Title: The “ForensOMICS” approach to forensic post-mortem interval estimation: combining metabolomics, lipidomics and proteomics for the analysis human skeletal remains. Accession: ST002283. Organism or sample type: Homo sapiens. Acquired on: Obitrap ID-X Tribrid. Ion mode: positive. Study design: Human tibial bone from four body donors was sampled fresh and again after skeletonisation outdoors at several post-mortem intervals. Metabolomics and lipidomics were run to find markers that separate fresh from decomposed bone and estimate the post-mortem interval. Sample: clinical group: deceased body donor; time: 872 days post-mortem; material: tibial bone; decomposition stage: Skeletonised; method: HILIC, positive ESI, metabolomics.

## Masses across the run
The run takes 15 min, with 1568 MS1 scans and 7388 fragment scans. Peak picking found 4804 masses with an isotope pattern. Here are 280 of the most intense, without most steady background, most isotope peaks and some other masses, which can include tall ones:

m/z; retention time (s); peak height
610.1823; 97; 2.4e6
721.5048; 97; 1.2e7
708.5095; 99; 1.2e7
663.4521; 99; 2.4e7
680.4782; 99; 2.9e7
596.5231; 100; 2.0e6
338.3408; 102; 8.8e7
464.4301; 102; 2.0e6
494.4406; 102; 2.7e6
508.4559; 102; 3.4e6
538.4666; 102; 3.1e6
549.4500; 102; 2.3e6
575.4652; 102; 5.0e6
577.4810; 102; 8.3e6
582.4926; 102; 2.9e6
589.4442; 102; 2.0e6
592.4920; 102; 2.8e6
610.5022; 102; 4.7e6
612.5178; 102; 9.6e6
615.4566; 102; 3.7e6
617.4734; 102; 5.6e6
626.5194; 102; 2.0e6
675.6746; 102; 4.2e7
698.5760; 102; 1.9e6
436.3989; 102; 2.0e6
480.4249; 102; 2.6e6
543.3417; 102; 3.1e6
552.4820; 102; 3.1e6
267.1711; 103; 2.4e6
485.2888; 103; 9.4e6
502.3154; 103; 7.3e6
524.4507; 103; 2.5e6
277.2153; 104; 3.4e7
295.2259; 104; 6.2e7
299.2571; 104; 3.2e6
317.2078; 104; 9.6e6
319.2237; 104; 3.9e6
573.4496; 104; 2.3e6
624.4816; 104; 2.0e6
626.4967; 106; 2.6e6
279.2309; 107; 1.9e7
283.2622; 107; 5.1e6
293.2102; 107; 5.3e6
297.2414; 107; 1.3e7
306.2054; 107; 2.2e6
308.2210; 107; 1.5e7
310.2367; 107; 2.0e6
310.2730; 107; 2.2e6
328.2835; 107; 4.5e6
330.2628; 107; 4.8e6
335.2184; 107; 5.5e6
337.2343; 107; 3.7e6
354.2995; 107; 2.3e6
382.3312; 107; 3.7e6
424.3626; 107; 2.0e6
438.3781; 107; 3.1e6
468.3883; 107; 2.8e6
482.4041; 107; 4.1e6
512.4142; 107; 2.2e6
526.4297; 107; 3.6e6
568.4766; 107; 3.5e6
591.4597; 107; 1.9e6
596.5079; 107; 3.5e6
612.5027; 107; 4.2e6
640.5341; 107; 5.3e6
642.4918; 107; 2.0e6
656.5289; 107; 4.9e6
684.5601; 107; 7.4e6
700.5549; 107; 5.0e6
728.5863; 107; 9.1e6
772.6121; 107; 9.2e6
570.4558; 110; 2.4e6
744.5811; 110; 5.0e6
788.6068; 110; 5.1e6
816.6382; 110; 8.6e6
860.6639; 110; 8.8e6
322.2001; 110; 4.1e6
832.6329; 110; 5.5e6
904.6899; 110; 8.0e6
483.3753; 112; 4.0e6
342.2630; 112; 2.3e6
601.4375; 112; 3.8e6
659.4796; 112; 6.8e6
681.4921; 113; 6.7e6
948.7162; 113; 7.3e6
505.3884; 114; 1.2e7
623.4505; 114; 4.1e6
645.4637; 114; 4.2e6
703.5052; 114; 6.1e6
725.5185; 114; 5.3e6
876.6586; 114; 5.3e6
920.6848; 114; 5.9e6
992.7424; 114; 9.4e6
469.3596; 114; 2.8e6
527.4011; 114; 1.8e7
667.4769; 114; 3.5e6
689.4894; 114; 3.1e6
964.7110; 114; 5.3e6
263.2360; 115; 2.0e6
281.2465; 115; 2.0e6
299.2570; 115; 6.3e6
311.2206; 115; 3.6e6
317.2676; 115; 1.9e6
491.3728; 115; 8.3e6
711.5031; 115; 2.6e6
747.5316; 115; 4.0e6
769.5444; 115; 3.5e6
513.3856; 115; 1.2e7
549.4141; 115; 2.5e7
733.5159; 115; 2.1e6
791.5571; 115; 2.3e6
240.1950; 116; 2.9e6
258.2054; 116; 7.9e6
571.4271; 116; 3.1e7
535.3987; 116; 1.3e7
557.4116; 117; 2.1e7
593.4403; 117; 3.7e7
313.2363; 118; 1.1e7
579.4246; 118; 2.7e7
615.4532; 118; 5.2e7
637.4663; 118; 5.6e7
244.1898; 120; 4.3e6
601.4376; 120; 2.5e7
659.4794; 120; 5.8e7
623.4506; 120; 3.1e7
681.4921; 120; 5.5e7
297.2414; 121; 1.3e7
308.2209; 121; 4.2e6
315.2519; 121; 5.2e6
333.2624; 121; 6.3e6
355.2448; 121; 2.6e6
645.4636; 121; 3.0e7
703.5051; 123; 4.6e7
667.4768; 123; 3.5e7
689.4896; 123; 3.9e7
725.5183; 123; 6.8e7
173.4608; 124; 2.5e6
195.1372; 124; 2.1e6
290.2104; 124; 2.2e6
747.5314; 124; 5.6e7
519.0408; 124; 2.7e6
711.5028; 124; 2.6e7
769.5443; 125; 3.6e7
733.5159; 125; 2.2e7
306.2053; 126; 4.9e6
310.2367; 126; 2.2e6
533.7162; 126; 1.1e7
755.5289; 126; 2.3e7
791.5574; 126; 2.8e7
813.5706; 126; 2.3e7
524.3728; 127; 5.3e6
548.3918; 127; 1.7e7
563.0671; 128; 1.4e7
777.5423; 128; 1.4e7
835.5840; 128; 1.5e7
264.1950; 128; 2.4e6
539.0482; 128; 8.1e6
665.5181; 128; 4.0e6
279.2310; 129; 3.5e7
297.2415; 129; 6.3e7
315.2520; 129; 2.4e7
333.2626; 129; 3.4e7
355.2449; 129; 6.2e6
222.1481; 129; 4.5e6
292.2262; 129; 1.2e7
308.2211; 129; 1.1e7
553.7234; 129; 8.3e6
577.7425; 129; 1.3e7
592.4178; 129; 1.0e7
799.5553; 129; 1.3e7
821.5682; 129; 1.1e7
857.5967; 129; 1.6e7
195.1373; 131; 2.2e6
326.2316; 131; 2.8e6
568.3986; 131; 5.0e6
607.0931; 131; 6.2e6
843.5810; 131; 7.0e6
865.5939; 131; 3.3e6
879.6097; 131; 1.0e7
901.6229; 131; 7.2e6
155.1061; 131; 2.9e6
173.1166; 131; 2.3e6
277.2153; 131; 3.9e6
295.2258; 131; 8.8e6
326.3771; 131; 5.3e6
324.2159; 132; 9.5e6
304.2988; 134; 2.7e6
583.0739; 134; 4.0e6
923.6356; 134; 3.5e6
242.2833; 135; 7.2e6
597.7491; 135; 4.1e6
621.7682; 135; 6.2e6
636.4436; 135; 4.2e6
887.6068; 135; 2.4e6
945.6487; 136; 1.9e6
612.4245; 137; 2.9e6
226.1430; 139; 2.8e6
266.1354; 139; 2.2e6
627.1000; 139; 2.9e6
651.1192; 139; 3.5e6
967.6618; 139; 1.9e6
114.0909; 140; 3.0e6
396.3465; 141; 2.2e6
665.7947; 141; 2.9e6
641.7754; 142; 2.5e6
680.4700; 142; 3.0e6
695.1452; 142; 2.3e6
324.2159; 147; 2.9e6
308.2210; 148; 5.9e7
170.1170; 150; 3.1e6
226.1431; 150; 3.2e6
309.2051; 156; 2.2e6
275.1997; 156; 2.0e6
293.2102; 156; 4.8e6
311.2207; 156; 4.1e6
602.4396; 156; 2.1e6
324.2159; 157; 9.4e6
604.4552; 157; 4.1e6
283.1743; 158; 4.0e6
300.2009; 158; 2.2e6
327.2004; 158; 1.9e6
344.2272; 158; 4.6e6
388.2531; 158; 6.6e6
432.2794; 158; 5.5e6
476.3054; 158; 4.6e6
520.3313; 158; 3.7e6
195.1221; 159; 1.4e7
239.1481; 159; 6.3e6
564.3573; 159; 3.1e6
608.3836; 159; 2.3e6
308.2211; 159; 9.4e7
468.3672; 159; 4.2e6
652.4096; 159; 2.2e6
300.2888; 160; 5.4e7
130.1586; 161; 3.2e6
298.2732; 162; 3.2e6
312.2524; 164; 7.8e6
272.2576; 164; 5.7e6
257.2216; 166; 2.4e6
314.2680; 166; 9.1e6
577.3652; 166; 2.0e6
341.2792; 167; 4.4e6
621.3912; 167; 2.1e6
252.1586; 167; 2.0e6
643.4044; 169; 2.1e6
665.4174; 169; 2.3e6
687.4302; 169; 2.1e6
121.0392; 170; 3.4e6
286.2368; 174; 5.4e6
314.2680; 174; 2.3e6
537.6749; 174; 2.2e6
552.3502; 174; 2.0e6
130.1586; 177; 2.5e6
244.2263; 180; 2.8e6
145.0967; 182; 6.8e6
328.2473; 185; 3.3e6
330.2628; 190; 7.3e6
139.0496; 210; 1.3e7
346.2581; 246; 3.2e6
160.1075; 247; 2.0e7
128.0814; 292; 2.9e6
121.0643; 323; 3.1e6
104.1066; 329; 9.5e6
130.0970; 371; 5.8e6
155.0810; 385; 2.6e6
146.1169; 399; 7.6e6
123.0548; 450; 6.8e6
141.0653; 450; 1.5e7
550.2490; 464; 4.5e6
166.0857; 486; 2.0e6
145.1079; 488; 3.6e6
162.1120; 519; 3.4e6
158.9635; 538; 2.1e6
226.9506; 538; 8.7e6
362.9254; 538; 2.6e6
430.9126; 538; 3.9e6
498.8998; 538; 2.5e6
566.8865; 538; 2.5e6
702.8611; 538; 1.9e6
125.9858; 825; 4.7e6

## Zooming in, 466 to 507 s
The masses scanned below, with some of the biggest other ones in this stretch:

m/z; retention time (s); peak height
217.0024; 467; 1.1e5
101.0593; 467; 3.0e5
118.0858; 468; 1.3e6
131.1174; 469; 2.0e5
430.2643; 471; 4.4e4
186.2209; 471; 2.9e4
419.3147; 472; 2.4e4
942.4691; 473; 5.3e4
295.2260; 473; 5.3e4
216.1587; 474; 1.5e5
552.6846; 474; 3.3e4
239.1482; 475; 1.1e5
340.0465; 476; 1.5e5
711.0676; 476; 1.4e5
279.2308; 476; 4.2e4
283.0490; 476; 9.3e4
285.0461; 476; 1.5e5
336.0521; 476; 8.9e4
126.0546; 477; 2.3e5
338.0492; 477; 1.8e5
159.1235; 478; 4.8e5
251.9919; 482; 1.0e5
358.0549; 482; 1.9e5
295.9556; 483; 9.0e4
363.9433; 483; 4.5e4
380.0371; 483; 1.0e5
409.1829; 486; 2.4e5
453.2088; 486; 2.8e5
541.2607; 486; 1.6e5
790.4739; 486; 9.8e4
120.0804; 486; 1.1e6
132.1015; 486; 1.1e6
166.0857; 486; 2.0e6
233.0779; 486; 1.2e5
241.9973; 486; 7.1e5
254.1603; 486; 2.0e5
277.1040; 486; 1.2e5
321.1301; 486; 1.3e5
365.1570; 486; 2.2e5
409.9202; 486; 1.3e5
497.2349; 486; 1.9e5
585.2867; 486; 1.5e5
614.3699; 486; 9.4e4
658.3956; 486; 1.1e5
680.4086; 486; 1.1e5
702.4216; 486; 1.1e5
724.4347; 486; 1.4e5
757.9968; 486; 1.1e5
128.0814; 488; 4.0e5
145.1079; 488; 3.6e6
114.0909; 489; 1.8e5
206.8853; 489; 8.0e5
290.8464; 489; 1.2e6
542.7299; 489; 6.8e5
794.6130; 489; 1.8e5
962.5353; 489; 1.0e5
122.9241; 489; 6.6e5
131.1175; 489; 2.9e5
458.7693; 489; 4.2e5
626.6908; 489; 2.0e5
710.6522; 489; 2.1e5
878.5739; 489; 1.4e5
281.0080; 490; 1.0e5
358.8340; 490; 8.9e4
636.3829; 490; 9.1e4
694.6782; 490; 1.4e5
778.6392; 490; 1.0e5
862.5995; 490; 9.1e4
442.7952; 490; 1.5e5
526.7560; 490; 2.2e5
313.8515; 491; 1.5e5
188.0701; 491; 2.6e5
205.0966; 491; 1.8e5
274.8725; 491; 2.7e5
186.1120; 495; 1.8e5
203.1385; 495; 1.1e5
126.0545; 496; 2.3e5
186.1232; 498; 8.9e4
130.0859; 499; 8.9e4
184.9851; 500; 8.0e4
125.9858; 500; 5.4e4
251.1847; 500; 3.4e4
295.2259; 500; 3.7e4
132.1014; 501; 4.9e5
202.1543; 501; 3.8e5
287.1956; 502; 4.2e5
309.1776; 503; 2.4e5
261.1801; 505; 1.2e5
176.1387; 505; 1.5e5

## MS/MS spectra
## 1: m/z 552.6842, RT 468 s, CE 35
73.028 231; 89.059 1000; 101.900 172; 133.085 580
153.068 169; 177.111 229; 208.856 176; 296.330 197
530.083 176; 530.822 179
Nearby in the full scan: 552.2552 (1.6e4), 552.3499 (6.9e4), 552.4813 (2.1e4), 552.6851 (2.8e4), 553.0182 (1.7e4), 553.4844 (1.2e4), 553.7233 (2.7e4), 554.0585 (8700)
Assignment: No confident formula. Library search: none. The spectrum may be mixed.

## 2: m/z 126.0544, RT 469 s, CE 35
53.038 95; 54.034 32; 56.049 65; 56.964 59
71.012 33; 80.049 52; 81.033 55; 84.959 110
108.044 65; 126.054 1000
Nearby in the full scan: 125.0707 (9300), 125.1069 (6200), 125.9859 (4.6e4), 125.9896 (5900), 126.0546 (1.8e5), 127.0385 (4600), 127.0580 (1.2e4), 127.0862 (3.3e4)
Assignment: Ion C6H8NO2+, likely [M+H]+ of C6H7NO2; structure open. Estimated probability 0.77.
Chance of each structure for C6H7NO2 [M+H]+: 2-methyl-4H-1,4-oxazepin-5-one, CC1=CNC(=O)C=CO1: 0.05; 5-hydroxy-2-methyl-3H-pyridin-4-one, CC1=NC=C(O)C(=O)C1: 0.04; 5-hydroxy-6-methyl-3H-pyridin-4-one, CC1=C(O)C(=O)CC=N1: 0.03; something else: 0.88
Peak formulas, by exact mass: 53.038 C4H5+ (loss of C2H3NO2); 54.034 C3H4N+ (loss of C3H4O2); 56.049 C3H6N+ (loss of C3H2O2); 71.012 C3H3O2+ (loss of C3H5N); 80.049 C5H6N+ (loss of CH2O2); 81.033 C5H5O+ (loss of CH3NO); 108.044 C6H6NO+ (loss of H2O); 126.054 C6H8NO2+ precursor

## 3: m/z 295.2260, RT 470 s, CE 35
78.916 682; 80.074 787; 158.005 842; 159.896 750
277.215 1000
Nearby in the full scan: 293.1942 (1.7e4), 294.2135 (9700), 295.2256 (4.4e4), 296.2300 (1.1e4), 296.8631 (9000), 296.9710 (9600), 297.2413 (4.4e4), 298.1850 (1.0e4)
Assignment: Ion formula probably C18H31O3+. Much of the strong signal is not assigned to this ion.

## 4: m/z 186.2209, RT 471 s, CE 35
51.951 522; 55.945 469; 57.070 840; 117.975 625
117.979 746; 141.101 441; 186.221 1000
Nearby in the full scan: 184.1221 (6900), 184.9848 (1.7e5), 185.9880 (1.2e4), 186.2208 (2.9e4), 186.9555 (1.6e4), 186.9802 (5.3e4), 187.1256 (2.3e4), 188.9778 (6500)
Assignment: Ion formula probably C12H28N+. Much of the strong signal is not assigned to this ion.

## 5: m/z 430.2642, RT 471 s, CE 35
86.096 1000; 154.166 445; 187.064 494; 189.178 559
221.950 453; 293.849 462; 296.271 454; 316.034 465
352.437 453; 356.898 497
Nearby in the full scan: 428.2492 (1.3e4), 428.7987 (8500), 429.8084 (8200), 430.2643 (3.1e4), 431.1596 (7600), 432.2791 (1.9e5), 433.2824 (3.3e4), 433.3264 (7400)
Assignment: Ion formula probably C19H36N5O6+. A better scan would help confirm this. Much of the strong signal is not assigned to this ion.

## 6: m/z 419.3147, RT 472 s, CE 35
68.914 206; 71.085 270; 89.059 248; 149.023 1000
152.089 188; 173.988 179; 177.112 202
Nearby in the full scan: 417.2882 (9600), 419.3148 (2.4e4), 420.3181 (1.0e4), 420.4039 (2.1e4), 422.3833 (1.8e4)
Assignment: Tentatively Diisononyl phthalate, CC(C)CCCCCCOC(=O)c1ccccc1C(=O)OCCCCCCC(C)C or a related isomer (C26H42O4, [M+H]+). Estimated probability 0.69. Class: Benzene and substituted derivatives.
Chance of each structure for C26H42O4 [M+H]+: Diisononyl phthalate, CC(C)CCCCCCOC(=O)c1ccccc1C(=O)OCCCCCCC(C)C: 0.35; Octyl decyl phthalate, CCCCCCCCCCOC(=O)c1ccccc1C(=O)OCCCCCCCC: 0.03; Dinonyl phthalate, CCCCCCCCCOC(=O)c1ccccc1C(=O)OCCCCCCCCC: 0.03; something else: 0.59
Peak formulas, by exact mass: 71.085 C5H11+; 149.023 C8H5O3+

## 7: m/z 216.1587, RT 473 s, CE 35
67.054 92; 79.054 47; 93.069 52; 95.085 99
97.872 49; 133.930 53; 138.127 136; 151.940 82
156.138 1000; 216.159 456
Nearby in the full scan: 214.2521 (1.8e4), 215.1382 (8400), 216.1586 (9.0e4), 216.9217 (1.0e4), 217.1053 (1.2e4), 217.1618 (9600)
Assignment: Ion C11H22NO3+, likely [M+H]+ of C11H21NO3; structure open. Estimated probability 0.98.
Peak formulas, by exact mass: 67.054 C5H7+; 79.054 C6H7+; 93.069 C7H9+; 95.085 C7H11+; 138.127 C9H16N+ (loss of C2H6O3); 156.138 C9H18NO+ (loss of C2H4O2); 216.159 C11H22NO3+ precursor

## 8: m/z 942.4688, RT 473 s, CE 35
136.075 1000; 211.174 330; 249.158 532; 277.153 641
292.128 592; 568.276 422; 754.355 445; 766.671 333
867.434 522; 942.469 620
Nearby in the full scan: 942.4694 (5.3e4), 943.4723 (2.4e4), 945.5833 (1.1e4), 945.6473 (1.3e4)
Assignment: Neutral losses: C2H5NO2 to 867.434. No confident formula. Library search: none.

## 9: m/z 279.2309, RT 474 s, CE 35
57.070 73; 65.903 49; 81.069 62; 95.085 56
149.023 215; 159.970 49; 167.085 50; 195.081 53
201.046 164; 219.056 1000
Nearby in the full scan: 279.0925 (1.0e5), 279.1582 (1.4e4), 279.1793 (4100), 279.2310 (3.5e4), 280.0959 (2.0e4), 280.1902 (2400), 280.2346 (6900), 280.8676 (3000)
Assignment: Ion formula probably C18H31O2+. May be an in-source fragment. Much of the strong signal is not assigned to this ion. The spectrum may be mixed.

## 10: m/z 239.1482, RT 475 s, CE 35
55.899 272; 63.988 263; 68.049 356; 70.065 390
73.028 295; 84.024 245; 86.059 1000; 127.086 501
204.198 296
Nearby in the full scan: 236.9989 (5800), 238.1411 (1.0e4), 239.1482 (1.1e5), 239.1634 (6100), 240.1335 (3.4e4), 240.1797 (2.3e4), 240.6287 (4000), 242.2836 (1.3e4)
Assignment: No confident formula. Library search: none.

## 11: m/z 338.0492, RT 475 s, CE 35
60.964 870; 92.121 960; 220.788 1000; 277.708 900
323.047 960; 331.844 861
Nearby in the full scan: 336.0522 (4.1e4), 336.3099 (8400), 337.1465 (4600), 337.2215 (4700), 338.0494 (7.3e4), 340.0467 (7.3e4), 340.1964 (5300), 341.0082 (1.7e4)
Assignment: Likely inorganic or metal-containing ion. Estimated probability 0.65.

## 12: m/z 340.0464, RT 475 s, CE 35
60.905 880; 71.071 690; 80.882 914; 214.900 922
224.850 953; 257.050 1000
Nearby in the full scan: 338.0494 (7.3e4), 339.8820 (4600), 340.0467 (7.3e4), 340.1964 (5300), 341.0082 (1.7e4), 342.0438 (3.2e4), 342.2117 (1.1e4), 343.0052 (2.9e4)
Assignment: Likely inorganic or metal-containing ion. Estimated probability 0.65.

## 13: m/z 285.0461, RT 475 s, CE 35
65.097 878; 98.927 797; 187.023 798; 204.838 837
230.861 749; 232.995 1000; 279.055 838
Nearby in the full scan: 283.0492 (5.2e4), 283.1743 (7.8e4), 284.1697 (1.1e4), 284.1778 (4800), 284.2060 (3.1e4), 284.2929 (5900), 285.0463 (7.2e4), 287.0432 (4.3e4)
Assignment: Ion formula probably C10H13N4O2S2+. A better scan would help confirm this. Much of the strong signal is not assigned to this ion.

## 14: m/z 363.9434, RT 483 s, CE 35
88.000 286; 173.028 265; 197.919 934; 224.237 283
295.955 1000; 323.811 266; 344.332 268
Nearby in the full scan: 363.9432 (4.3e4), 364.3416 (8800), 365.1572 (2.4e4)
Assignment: Ion formula probably C7H9ClKNNaO10+. This ion alone may not settle the call. Estimated probability 0.70.
Peak formulas, by exact mass: 197.919 CH2ClKNO6+; 295.955 C6H8ClKNO8+ (loss of CHNaO2)

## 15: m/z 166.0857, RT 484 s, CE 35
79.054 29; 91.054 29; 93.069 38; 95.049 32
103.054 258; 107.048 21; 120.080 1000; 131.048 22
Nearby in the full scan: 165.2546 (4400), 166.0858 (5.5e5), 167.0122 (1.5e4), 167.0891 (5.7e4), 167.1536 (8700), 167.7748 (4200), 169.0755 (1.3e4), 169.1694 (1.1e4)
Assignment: Putatively Phenylalanine (C9H11NO2, [M+H]+): NC(Cc1ccccc1)C(=O)O.
Peak formulas, by exact mass: 79.054 C6H7+ (loss of C3H5NO2); 91.054 C7H7+ (loss of C2H5NO2); 93.069 C7H9+ (loss of C2H3NO2); 95.049 C6H7O+ (loss of C3H5NO); 103.054 C8H7+ (loss of CH5NO2); 107.048 C7H7O+ (loss of C2H5NO); 120.080 C8H10N+ (loss of CH2O2)

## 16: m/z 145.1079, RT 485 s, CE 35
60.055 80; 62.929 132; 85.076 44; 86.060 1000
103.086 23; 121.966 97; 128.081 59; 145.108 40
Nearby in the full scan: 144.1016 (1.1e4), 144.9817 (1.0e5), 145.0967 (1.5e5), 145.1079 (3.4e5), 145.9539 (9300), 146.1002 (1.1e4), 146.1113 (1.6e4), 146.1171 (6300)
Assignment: [M+H]+ of C5H12N4O, probably 4-guanidinobutanamide, NC(=O)CCCN=C(N)N. Estimated probability 0.82. Class: Carboxylic acids and derivatives.
Chance of each structure for C5H12N4O [M+H]+: 4-guanidinobutanamide, NC(=O)CCCN=C(N)N: 0.82; 4-(hydrazinylmethylideneamino)butanamide, NN=CNCCCC(N)=O: 0.04; something else: 0.14
Peak formulas, by exact mass: 85.076 C4H9N2+ (loss of CH4N2O); 86.060 C4H8NO+ (loss of CH5N3); 128.081 C5H10N3O+ (loss of NH3); 145.108 C5H13N4O+ precursor

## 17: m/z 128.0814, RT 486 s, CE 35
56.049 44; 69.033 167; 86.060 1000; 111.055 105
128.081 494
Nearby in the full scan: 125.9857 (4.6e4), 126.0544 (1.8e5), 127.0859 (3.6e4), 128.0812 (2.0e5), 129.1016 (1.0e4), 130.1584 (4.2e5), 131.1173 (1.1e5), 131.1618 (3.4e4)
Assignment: Comes out with scan 16, and together they fit one molecule, C5H12N4O, as [M+H]+ there and [M+H-NH3]+ here. That would make the ion C5H10N3O+.
Chance of each structure: 4-guanidinobutanoic acid, NC(N)=NCCCC(=O)O as [M+H-H2O]+: 0.07; NC1=NCCCC(=O)N1 as [M+H]+ (in silico): 0.04; something else: 0.89
Peak formulas, by exact mass: 56.049 C3H6N+ (loss of C2H4N2O); 69.033 C4H5O+ (loss of CH5N3); 86.060 C4H8NO+ (loss of CH2N2); 111.055 C5H7N2O+ (loss of NH3); 128.081 C5H10N3O+ precursor

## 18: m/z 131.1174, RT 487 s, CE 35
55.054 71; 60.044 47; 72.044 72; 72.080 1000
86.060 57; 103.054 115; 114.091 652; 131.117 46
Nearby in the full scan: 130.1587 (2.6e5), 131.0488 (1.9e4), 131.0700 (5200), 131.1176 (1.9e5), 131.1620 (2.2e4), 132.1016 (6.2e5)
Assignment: Putatively N-acetylputrescine (C6H14N2O, [M+H]+): CC(=O)NCCCCN.
Peak formulas, by exact mass: 55.054 C4H7+ (loss of C2H8N2O); 60.044 C2H6NO+ (loss of C4H9N); 72.044 C3H6NO+ (loss of C3H9N); 72.080 C4H10N+ (loss of C2H5NO); 114.091 C6H12NO+ (loss of NH3); 131.117 C6H15N2O+ precursor

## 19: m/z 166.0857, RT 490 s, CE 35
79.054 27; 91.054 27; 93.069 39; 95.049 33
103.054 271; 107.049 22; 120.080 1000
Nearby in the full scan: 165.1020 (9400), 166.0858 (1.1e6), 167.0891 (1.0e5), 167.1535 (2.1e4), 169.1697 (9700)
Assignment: Phenylalanine, C9H11NO2, [M+H]+, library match (level 2). SMILES NC(Cc1ccccc1)C(=O)O Isomers are not excluded. Compound class: Organic acids and derivatives > Carboxylic acids and derivatives.
Peak formulas, by exact mass: 79.054 C6H7+ (loss of C3H5NO2); 91.054 C7H7+ (loss of C2H5NO2); 93.069 C7H9+ (loss of C2H3NO2); 95.049 C6H7O+ (loss of C3H5NO); 103.054 C8H7+ (loss of CH5NO2); 107.049 C7H7O+ (loss of C2H5NO); 120.080 C8H10N+ (loss of CH2O2)

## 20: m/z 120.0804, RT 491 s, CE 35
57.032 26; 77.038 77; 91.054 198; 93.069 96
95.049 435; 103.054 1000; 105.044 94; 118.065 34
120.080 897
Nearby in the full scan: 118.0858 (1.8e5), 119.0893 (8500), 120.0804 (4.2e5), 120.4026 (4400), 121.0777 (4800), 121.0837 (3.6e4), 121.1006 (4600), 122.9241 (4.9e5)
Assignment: Elutes with scan 15, which has this ion among its fragments, so it may be a piece formed before the scan. From this scan alone: Ion formula C8H10N+; adduct and structure open. May be an in-source fragment. Estimated probability 1.00.
Peak formulas, by exact mass: 77.038 C6H5+ (loss of C2H5N); 91.054 C7H7+ (loss of CH3N); 93.069 C7H9+ (loss of HCN); 103.054 C8H7+ (loss of NH3); 120.080 C8H10N+ precursor

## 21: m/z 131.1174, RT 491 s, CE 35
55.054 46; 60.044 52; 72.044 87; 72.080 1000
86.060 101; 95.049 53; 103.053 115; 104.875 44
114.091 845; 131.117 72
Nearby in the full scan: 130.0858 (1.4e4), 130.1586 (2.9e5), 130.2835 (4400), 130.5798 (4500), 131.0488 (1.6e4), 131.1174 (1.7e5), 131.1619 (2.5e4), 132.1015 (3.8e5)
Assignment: C6H14N2O, seen as [M+H]+. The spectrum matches N-acetylputrescine, CC(=O)NCCCCN (MSI level 2). Compound class: Organic acids and derivatives > Carboximidic acids and derivatives.
Peak formulas, by exact mass: 55.054 C4H7+ (loss of C2H8N2O); 60.044 C2H6NO+ (loss of C4H9N); 72.044 C3H6NO+ (loss of C3H9N); 72.080 C4H10N+ (loss of C2H5NO); 114.091 C6H12NO+ (loss of NH3); 131.117 C6H15N2O+ precursor

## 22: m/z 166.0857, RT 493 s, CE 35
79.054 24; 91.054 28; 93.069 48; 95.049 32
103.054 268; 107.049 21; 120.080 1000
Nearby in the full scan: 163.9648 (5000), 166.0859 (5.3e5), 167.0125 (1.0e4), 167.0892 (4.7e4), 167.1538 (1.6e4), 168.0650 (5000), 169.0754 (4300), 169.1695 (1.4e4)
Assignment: Neutral formula C9H11NO2 ([M+H]+); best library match Phenylalanine, SMILES NC(Cc1ccccc1)C(=O)O. Compound class: Organic acids and derivatives / Carboxylic acids and derivatives.
Peak formulas, by exact mass: 79.054 C6H7+ (loss of C3H5NO2); 91.054 C7H7+ (loss of C2H5NO2); 93.069 C7H9+ (loss of C2H3NO2); 95.049 C6H7O+ (loss of C3H5NO); 103.054 C8H7+ (loss of CH5NO2); 107.049 C7H7O+ (loss of C2H5NO); 120.080 C8H10N+ (loss of CH2O2)

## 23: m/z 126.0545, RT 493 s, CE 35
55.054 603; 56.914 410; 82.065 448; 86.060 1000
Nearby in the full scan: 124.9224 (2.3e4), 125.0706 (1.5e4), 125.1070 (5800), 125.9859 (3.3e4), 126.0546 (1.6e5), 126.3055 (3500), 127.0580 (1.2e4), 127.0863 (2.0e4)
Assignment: Ion formula C6H8NO2+; adduct and structure open. Estimated probability 0.96.
Peak formulas, by exact mass: 55.054 C4H7+ (loss of C2HNO2); 82.065 C5H8N+ (loss of CO2)

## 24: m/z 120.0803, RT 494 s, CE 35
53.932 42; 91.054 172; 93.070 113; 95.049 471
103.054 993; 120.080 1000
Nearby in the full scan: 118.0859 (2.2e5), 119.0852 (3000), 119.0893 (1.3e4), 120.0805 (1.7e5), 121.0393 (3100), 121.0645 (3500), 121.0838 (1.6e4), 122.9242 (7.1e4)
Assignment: Appears at about the same time as scan 15, which has this ion among its fragments, so it may be a piece broken off in the ion source. Without that clue: Ion formula C8H10N+; adduct and structure open. May be an in-source fragment. Estimated probability 1.00.
Peak formulas, by exact mass: 91.054 C7H7+ (loss of CH3N); 93.070 C7H9+ (loss of HCN); 103.054 C8H7+ (loss of NH3); 120.080 C8H10N+ precursor

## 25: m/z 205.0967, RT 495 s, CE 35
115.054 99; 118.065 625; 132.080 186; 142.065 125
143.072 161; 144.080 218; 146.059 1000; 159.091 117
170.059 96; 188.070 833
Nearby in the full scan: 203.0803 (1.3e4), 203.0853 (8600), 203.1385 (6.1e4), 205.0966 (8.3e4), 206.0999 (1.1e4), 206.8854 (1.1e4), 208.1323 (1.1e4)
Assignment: Level 2: Tryptophan | C11H12N2O2 | [M+H]+ | NC(Cc1c[nH]c2ccccc12)C(=O)O. Compound class: Indoles and derivatives.
Peak formulas, by exact mass: 115.054 C9H7+ (loss of C2H6N2O2); 118.065 C8H8N+ (loss of C3H5NO2); 132.080 C9H10N+ (loss of C2H3NO2); 142.065 C10H8N+ (loss of CH5NO2); 143.072 C10H9N+•; 144.080 C10H10N+ (loss of CH3NO2); 146.059 C9H8NO+ (loss of C2H5NO); 159.091 C10H11N2+ tryptophan immonium; 170.059 C11H8NO+ (loss of H2O + NH3); 188.070 C11H10NO2+ (loss of NH3)

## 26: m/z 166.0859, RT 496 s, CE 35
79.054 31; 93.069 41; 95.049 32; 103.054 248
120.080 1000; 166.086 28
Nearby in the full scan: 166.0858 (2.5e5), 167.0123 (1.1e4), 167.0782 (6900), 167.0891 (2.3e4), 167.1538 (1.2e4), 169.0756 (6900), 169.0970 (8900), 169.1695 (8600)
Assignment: Level 2: Phenylalanine | C9H11NO2 | [M+H]+ | NC(Cc1ccccc1)C(=O)O Isomers are not excluded.
Peak formulas, by exact mass: 79.054 C6H7+ (loss of C3H5NO2); 93.069 C7H9+ (loss of C2H3NO2); 95.049 C6H7O+ (loss of C3H5NO); 103.054 C8H7+ (loss of CH5NO2); 120.080 C8H10N+ (loss of CH2O2); 166.086 C9H12NO2+ precursor

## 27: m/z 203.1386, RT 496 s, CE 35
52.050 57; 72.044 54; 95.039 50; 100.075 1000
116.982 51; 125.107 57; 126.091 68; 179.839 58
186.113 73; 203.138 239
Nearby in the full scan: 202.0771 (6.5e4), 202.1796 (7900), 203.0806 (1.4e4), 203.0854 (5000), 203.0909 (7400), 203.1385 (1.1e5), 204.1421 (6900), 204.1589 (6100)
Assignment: [M+H]+ of C9H18N2O3; best candidate, uncertain: N-Acetylisoputreanine, CC(=O)NCCCNCCCC(=O)O. Estimated probability 0.65.
Chance of each structure for C9H18N2O3 [M+H]+: N-Acetylisoputreanine, CC(=O)NCCCNCCCC(=O)O: 0.65; something else: 0.35
Peak formulas, by exact mass: 72.044 C3H6NO+; 100.075 C5H10NO+; 125.107 C7H13N2+ (loss of C2H6O3); 126.091 C7H12NO+ (loss of C2H7NO2); 203.138 C9H19N2O3+ precursor

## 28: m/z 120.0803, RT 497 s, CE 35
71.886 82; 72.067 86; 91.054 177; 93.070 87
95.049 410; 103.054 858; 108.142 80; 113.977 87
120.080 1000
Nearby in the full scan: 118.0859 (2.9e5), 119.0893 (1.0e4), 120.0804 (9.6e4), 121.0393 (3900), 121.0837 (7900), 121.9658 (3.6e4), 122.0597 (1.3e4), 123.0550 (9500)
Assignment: This mass peaks at the same time as that of scan 15, which has this ion among its fragments, so it may be a piece broken off in the ion source. Going by this scan only: Ion formula C8H10N+; adduct and structure open. May be an in-source fragment. Estimated probability 1.00.
Peak formulas, by exact mass: 91.054 C7H7+ (loss of CH3N); 93.070 C7H9+ (loss of HCN); 103.054 C8H7+ (loss of NH3); 120.080 C8H10N+ precursor

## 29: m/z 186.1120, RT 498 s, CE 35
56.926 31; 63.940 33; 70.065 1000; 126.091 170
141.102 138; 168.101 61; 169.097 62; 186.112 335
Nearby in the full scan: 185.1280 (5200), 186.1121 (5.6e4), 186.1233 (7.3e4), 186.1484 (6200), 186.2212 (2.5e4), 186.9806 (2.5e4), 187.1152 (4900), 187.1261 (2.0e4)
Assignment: Comes out with scan 27, and the two masses fit one molecule, C9H18N2O3, as [M+H]+ there and [M+H-NH3]+ here. So this ion is probably C9H16NO3+.
Peak formulas, by exact mass: 70.065 C4H8N+; 126.091 C7H12NO+ (loss of C2H4O2); 168.101 C9H14NO2+ (loss of H2O); 186.112 C9H16NO3+ precursor

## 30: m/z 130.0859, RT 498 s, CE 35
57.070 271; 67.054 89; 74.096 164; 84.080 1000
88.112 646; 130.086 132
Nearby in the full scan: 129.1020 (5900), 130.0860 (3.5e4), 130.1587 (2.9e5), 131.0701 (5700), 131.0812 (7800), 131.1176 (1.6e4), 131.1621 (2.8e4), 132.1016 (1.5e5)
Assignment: Ion formula C6H12NO2+; adduct and structure open. Estimated probability 1.00.
Chance of each structure for C6H11NO2 [M+H]+: cycloleucine, NC1(C(=O)O)CCCC1: 0.36; something else: 0.64
Peak formulas, by exact mass: 57.070 C4H9+ (loss of C2H3NO2); 67.054 C5H7+ (loss of CH5NO2); 74.096 C4H12N+ (loss of C2O2); 84.080 C5H10N+ (loss of CH2O2); 130.086 C6H12NO2+ precursor

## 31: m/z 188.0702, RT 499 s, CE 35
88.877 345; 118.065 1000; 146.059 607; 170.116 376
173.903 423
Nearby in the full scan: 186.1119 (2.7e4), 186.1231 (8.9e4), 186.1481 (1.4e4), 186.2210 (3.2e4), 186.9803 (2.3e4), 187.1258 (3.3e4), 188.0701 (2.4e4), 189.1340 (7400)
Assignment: Elutes with scan 25, and together they fit one molecule, C11H12N2O2, as [M+H]+ there and [M+H-NH3]+ here. That would make the ion C11H10NO2+.
Peak formulas, by exact mass: 118.065 C8H8N+ (loss of C3H2O2); 146.059 C9H8NO+ (loss of C2H2O)

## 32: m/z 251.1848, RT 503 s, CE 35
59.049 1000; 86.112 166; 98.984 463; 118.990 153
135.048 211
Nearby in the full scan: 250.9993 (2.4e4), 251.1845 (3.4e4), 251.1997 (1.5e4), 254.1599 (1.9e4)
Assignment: [M+H]+ of C12H26O5; best candidate, uncertain: Tetrapropylene glycol, CC(O)COC(C)COC(C)COC(C)CO. A better scan would help confirm this. Estimated probability 0.62. The spectrum may be mixed.
Chance of each structure for C12H26O5 [M+H]+: Tetrapropylene glycol, CC(O)COC(C)COC(C)COC(C)CO: 0.62; CC(O)COC(C)COCC(C)OCC(C)O: 0.05; something else: 0.33
Peak formulas, by exact mass: 59.049 C3H7O+

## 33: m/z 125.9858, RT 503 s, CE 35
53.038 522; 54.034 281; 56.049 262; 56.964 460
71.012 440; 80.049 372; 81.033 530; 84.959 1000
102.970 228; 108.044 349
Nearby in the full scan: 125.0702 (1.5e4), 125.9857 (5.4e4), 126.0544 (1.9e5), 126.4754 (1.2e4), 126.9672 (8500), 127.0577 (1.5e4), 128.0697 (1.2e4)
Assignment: No confident formula. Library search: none. The spectrum may be mixed.

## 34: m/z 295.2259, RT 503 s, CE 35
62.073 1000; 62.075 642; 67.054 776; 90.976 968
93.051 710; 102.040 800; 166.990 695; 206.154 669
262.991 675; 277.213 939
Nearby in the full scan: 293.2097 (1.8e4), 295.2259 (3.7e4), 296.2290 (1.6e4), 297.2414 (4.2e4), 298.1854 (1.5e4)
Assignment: Ion formula probably C18H31O3+. Much of the strong signal is not assigned to this ion.

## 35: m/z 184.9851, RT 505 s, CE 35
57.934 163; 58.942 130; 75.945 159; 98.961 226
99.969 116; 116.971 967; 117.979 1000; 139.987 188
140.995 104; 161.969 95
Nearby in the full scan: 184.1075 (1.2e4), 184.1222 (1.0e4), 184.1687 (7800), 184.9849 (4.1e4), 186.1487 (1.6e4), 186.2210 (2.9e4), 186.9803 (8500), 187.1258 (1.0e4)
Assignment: Likely inorganic or metal-containing ion. Estimated probability 0.80.

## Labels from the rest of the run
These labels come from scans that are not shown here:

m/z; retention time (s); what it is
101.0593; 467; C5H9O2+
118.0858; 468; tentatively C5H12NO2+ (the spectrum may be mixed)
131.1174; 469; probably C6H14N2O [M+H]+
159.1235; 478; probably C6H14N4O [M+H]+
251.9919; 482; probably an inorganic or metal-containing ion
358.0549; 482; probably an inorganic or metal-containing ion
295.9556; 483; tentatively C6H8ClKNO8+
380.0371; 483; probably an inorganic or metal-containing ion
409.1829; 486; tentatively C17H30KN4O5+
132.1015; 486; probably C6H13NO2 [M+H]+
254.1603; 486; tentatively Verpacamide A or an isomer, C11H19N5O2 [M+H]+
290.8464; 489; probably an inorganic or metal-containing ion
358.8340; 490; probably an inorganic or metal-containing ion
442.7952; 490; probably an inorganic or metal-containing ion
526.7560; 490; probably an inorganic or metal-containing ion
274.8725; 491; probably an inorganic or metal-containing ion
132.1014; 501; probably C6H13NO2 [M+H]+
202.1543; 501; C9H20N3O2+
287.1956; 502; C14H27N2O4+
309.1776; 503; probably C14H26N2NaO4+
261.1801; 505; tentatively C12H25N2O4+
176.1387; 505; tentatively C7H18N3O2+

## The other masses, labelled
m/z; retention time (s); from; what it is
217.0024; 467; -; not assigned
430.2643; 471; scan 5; tentatively C19H36N5O6+ (the spectrum may be mixed)
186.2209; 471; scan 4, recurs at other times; tentatively C12H28N+ (the spectrum may be mixed) (perhaps background, or a peak's tail)
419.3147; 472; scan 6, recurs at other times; tentatively Diisononyl phthalate or an isomer, C26H42O4 [M+H]+, usually a lab contaminant (perhaps background, or a peak's tail)
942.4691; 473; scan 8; not assigned
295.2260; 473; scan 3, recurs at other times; tentatively C18H31O3+ (the spectrum may be mixed) (perhaps background, or a peak's tail)
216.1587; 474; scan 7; probably C11H21NO3 [M+H]+
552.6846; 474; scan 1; not assigned
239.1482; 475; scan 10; not assigned
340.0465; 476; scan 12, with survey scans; probably an isotope peak of 338.0492
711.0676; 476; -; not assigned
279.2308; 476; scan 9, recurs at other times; tentatively C18H31O2+ (the spectrum may be mixed) (perhaps background, or a peak's tail)
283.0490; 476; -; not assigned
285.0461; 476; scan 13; tentatively C10H13N4O2S2+ (the spectrum may be mixed)
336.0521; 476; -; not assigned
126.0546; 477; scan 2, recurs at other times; probably C6H7NO2 [M+H]+ (perhaps background, or a peak's tail)
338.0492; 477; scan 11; probably an inorganic or metal-containing ion
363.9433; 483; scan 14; tentatively C7H9ClKNNaO10+
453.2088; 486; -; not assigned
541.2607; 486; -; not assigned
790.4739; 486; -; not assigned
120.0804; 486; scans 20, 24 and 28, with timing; C8H10N+, probably an in-source fragment of the molecule that gives 166.0857 (putatively Phenylalanine)
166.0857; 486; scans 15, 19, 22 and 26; putatively Phenylalanine, C9H11NO2 [M+H]+
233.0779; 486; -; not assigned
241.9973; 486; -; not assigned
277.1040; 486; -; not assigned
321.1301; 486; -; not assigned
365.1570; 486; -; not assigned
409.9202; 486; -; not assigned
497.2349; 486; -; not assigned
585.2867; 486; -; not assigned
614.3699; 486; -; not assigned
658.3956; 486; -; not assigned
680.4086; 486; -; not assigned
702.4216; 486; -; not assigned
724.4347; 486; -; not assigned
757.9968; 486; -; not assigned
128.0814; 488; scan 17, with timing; probably [M+H-NH3]+ of the molecule that gives 145.1079 (likely 4-guanidinobutanamide)
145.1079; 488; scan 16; likely 4-guanidinobutanamide, C5H12N4O [M+H]+
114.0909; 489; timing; probably [M+H-NH3]+ of the molecule that gives 131.1175 (putatively N-acetylputrescine)
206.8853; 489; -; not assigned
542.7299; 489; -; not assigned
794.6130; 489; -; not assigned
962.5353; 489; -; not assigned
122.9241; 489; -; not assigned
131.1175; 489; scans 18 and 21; putatively N-acetylputrescine, C6H14N2O [M+H]+
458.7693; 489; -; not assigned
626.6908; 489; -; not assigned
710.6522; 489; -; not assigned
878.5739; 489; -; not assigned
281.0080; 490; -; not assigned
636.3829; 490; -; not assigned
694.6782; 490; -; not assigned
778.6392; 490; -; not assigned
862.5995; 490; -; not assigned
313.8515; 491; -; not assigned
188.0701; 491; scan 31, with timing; probably [M+H-NH3]+ of the molecule that gives 205.0966 (putatively Tryptophan)
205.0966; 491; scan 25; putatively Tryptophan, C11H12N2O2 [M+H]+
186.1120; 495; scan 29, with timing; probably [M+H-NH3]+ of the molecule that gives 203.1385 (tentatively N-Acetylisoputreanine)
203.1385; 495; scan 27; tentatively N-Acetylisoputreanine, C9H18N2O3 [M+H]+
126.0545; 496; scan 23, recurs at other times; C6H8NO2+ (perhaps background, or a peak's tail)
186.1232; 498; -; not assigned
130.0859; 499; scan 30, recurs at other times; C6H12NO2+ (perhaps background, or a peak's tail)
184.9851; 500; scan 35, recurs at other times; probably an inorganic or metal-containing ion (perhaps background, or a peak's tail)
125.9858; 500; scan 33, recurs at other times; not assigned (perhaps background, or a peak's tail)
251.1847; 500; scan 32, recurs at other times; tentatively Tetrapropylene glycol, C12H26O5 [M+H]+ (the spectrum may be mixed), usually a lab contaminant (perhaps background, or a peak's tail)
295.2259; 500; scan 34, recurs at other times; tentatively C18H31O3+ (the spectrum may be mixed) (perhaps background, or a peak's tail)

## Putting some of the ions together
- At 486 s, 2 masses probably come from one molecule, putatively Phenylalanine (C9H11NO2): 166.0857 [M+H]+ and 120.0804 fragment.
- At 488 s, 2 masses probably come from one molecule, likely 4-guanidinobutanamide (C5H12N4O): 145.1079 [M+H]+ and 128.0814 [M+H-NH3]+.
- At 489 s, 2 masses probably come from one molecule, putatively N-acetylputrescine (C6H14N2O): 131.1175 [M+H]+ and 114.0909 [M+H-NH3]+.
- At 491 s, 2 masses probably come from one molecule, putatively Tryptophan (C11H12N2O2): 205.0966 [M+H]+ and 188.0701 [M+H-NH3]+.
- At 495 s, 2 masses probably come from one molecule, tentatively N-Acetylisoputreanine (C9H18N2O3): 203.1385 [M+H]+ and 186.1120 [M+H-NH3]+.